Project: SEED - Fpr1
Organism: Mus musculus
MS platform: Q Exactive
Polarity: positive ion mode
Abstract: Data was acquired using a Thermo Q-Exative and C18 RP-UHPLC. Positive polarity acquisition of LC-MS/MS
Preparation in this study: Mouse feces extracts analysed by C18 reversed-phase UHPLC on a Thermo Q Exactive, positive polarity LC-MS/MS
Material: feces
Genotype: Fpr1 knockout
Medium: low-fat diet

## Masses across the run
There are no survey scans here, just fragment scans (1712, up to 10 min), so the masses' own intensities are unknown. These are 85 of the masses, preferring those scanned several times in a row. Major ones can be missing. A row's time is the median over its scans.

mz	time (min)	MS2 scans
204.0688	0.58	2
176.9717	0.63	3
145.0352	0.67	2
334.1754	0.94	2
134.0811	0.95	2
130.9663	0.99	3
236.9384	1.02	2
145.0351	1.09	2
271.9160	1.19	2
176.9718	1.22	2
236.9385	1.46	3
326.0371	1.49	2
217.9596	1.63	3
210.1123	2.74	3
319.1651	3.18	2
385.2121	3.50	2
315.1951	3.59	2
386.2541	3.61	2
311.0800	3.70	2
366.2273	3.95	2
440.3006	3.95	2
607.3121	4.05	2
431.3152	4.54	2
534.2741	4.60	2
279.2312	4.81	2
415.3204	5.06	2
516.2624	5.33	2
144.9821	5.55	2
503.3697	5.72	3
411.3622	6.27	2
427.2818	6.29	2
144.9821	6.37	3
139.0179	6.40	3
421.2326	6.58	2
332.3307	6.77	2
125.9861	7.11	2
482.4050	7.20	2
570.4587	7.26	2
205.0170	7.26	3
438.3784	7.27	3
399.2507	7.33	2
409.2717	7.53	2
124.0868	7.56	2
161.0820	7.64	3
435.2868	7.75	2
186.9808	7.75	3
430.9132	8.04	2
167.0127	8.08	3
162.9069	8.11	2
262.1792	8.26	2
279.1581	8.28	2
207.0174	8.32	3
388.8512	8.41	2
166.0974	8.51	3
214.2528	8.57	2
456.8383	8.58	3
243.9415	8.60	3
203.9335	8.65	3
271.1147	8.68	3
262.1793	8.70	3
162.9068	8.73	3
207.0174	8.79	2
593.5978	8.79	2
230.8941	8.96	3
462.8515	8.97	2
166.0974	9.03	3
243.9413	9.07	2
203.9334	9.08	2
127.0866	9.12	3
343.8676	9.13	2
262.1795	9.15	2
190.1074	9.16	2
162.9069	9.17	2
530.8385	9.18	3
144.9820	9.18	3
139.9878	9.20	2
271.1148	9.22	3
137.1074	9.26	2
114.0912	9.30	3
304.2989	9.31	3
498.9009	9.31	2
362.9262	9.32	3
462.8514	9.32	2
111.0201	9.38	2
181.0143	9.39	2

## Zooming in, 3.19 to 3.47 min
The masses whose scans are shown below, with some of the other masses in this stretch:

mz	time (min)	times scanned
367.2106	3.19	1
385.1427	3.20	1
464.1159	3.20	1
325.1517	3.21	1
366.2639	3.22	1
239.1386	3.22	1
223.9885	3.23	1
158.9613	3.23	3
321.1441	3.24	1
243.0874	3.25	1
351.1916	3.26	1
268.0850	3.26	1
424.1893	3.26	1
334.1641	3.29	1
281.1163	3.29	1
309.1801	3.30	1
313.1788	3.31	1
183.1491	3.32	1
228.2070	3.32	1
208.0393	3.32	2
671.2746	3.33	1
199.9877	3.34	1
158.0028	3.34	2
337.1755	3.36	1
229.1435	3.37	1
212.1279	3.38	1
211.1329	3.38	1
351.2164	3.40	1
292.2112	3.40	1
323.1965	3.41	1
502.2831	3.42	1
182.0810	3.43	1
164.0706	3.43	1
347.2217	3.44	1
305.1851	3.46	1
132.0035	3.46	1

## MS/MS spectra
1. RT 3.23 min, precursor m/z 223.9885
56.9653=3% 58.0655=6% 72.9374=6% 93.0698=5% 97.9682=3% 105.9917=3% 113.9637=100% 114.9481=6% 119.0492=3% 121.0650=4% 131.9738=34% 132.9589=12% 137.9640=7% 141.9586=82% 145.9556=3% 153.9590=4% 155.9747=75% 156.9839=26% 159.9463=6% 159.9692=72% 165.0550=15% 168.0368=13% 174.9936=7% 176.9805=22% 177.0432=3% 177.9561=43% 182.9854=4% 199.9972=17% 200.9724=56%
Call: Likely inorganic or metal-containing ion. (p = 0.80)

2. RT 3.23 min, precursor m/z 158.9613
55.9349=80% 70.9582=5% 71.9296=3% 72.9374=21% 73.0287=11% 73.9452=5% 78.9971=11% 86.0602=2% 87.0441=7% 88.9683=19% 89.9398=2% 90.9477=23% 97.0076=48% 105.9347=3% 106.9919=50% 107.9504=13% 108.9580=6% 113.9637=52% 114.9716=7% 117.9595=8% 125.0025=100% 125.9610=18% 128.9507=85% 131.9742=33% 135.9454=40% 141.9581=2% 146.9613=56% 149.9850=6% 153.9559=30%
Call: Likely salt cluster ion. (p = 0.80)

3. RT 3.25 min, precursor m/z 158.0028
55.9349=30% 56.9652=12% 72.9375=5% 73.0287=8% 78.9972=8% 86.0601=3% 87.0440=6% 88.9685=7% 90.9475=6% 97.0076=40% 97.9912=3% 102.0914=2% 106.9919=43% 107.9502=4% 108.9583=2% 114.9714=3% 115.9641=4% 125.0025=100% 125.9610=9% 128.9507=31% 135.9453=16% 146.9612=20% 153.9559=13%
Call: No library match. Formula: undetermined.

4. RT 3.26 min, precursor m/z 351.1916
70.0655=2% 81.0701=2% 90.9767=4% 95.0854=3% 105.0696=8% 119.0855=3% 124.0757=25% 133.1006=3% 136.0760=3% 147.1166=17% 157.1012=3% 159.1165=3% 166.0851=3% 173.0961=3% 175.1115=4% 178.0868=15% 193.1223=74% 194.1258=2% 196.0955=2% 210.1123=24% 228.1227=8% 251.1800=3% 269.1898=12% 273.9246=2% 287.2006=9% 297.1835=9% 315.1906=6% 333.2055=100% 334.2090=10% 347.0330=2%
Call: Best ion formula, uncertain: C18H27N2O5+. This ion alone may not settle the call. (p = 0.74)

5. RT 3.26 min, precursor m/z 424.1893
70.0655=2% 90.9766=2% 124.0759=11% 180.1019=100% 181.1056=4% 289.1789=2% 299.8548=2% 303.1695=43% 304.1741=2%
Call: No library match. Tentative formulas, best first: C20H30N3O5S+ 0.45. Small ions: 124.0759 C7H10NO+.

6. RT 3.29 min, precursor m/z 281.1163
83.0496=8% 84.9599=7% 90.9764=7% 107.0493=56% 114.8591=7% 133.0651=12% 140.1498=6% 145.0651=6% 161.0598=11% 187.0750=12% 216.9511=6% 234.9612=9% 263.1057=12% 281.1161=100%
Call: Assigned ions: 263.1057 C18H15O2+, 187.0750 C12H11O2+, 161.0598 C10H9O2+, 133.0651 C9H9O+, 107.0493 C7H7O+, 83.0496 C5H7O+. The ion is C18H17O3+. (p = 1.00).
Candidates, with the chance of each: Enterolactone, O=C1OCC(Cc2cccc(O)c2)C1Cc1cccc(O)c1 as [M+H-H2O]+ (0.24) | O=CC(=Cc1ccc(O)cc1)CC=Cc1ccc(O)cc1 as [M+H]+ (0.09) | other (0.67)

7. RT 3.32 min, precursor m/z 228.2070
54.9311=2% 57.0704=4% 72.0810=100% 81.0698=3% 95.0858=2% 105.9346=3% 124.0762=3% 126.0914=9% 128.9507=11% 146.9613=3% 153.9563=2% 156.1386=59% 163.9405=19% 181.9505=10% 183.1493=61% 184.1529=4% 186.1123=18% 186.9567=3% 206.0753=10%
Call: Best ion formula, uncertain: C12H26N3O+. (p = 0.58)

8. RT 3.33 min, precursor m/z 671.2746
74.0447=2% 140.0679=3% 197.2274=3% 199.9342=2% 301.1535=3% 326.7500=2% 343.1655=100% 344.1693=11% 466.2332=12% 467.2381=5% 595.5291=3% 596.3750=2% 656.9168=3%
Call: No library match. Tentative formulas, best first: C41H39N2O7+ 0.22.

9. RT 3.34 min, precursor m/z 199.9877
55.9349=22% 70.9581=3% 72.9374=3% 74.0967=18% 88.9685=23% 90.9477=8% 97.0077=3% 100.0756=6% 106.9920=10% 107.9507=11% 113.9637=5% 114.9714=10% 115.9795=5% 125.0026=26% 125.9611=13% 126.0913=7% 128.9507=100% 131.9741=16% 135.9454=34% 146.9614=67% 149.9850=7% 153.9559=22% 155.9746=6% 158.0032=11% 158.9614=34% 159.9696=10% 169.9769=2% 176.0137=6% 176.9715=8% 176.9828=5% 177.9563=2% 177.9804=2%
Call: Likely inorganic or metal-containing ion. (p = 0.80)

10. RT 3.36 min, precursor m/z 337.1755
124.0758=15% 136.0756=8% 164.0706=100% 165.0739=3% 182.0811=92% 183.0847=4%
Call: Likely formula C17H24N2O5 ([M+H]+, ion C17H25N2O5+). A better scan would help confirm this. (p = 0.71)

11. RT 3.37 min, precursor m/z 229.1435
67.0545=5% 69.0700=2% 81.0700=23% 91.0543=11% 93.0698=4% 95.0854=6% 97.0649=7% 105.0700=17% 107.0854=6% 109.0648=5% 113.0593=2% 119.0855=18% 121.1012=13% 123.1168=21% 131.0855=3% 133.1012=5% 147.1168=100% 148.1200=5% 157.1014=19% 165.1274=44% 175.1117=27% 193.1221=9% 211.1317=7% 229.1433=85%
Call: Assigned ions: 175.1117 C12H15O+, 165.1274 C11H17O+, 147.1168 C11H15+, 81.0700 C6H9+. Tentative: FA 12:2;O2 (C12H20O4, [M+H]+). Only the carbons, unsaturation and extra oxygens of the chain are known.

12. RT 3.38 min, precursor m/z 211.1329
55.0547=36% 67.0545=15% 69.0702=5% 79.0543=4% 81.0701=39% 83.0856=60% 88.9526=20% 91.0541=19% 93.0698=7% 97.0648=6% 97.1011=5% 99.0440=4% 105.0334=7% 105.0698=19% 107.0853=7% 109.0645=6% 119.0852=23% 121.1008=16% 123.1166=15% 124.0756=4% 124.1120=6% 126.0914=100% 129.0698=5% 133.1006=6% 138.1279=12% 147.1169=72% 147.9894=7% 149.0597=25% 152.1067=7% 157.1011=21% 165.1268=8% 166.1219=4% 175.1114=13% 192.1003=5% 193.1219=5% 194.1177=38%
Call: Appears at about the same time as scan 11, and the two masses fit one molecule, C12H20O4, as [M+H]+ there and [M+H-H2O]+ here. So this ion is probably C12H19O3+.

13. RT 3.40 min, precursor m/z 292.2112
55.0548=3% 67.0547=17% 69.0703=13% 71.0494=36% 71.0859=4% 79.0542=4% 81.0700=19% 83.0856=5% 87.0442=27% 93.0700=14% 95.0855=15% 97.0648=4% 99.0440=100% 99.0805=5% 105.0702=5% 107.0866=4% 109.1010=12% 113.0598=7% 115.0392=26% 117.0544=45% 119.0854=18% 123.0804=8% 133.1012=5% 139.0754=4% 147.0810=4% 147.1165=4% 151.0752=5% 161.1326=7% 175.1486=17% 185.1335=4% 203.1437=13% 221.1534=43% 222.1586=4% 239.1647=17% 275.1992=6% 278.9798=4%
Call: A weak lead: FA 14:1;O3, C14H26O5, [M+NH4]+. (p = 0.71)

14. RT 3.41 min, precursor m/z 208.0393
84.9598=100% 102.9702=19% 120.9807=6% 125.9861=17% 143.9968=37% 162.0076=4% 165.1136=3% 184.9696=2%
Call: Probably not a sample metabolite as such: calcium adduct ion, CaC7H10N3O2+. (p = 0.80)

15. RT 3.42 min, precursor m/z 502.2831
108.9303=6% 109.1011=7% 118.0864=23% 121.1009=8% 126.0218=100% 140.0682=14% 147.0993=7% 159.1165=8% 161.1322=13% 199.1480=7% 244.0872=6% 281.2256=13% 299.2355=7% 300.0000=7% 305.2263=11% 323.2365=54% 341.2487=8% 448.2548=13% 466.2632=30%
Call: Fragment formulas: 466.2632 C25H40NO5S+, 323.2365 C23H31O+, 305.2263 C23H29+, 161.1322 C12H17+, 126.0218 C2H8NO3S+, 118.0864 C5H12NO2+. Likely formula C25H43NO7S ([M+H]+, ion C25H44NO7S+). (p = 0.94). Likely class: Steroids and steroid derivatives.
Candidates for C25H43NO7S [M+H]+, with the chance of each: CC(CC(=O)NCCS(=O)(=O)O)C1CCC2C3C(O)C(O)C4CC(O)CCC4(C)C3CCC12C (in silico) (0.12) | other (0.88)

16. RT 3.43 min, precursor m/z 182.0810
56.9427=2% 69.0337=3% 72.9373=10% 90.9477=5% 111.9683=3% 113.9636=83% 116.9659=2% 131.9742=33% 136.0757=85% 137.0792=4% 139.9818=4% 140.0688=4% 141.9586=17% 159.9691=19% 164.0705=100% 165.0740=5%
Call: Fragment formulas: 164.0705 C9H10NO2+, 136.0757 C8H10NO+. Best ion formula, uncertain: C9H12NO3+. (p = 0.68).
Candidates for C9H11NO3 [M+H]+, with the chance of each: Tyrosine, NC(Cc1ccc(O)cc1)C(=O)O (0.12) | other (0.88)

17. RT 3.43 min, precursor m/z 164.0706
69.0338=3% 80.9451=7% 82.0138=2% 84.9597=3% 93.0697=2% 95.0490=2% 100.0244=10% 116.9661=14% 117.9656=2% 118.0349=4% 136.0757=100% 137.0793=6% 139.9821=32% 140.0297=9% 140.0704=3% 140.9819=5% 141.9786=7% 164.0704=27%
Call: The ion is C9H10NO2+. This ion alone may not settle the call. (p = 0.97)

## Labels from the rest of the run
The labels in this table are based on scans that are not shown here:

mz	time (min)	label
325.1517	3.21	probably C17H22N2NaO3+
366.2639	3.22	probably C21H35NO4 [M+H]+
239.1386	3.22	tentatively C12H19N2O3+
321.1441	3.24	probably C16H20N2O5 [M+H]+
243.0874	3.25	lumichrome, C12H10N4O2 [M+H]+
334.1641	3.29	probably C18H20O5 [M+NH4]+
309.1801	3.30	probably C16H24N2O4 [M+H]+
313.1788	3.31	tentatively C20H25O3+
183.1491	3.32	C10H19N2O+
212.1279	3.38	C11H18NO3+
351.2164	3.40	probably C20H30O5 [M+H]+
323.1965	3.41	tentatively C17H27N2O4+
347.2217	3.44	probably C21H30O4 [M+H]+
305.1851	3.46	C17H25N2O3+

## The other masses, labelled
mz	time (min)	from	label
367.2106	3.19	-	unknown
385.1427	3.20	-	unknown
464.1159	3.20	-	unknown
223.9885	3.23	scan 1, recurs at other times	probably an inorganic or metal-containing ion (perhaps background, or a peak's tail)
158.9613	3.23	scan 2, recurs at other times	probably a salt cluster ion (perhaps background, or a peak's tail)
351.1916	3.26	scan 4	tentatively C18H27N2O5+
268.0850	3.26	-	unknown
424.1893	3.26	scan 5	unknown
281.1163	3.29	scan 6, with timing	probably [M+H-2H2O]+ of the molecule that gives 334.1641 (C18H20O5)
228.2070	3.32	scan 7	tentatively C12H26N3O+
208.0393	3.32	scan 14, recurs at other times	probably a calcium adduct ion (perhaps background, or a peak's tail)
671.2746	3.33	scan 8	unknown
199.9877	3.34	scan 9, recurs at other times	probably an inorganic or metal-containing ion (perhaps background, or a peak's tail)
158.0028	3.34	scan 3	unknown
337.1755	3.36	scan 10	probably C17H24N2O5 [M+H]+
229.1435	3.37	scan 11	tentatively FA 12:2;O2 or an isomer, C12H20O4 [M+H]+
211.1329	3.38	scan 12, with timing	probably [M+H-H2O]+ of the molecule that gives 229.1435 (tentatively FA 12:2;O2 or an isomer)
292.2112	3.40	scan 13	tentatively FA 14:1;O3, C14H26O5 [M+NH4]+
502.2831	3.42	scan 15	probably C25H43NO7S [M+H]+
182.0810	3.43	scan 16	tentatively C9H12NO3+
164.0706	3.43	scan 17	probably C9H10NO2+
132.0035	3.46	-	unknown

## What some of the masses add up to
- At 3.29 min, 2 masses probably come from one molecule, C18H20O5: 334.1641 [M+NH4]+ and 281.1163 [M+H-2H2O]+.
- At 3.37 min, 2 masses probably come from one molecule, tentatively FA 12:2;O2 or an isomer (C12H20O4): 229.1435 [M+H]+ and 211.1329 [M+H-H2O]+.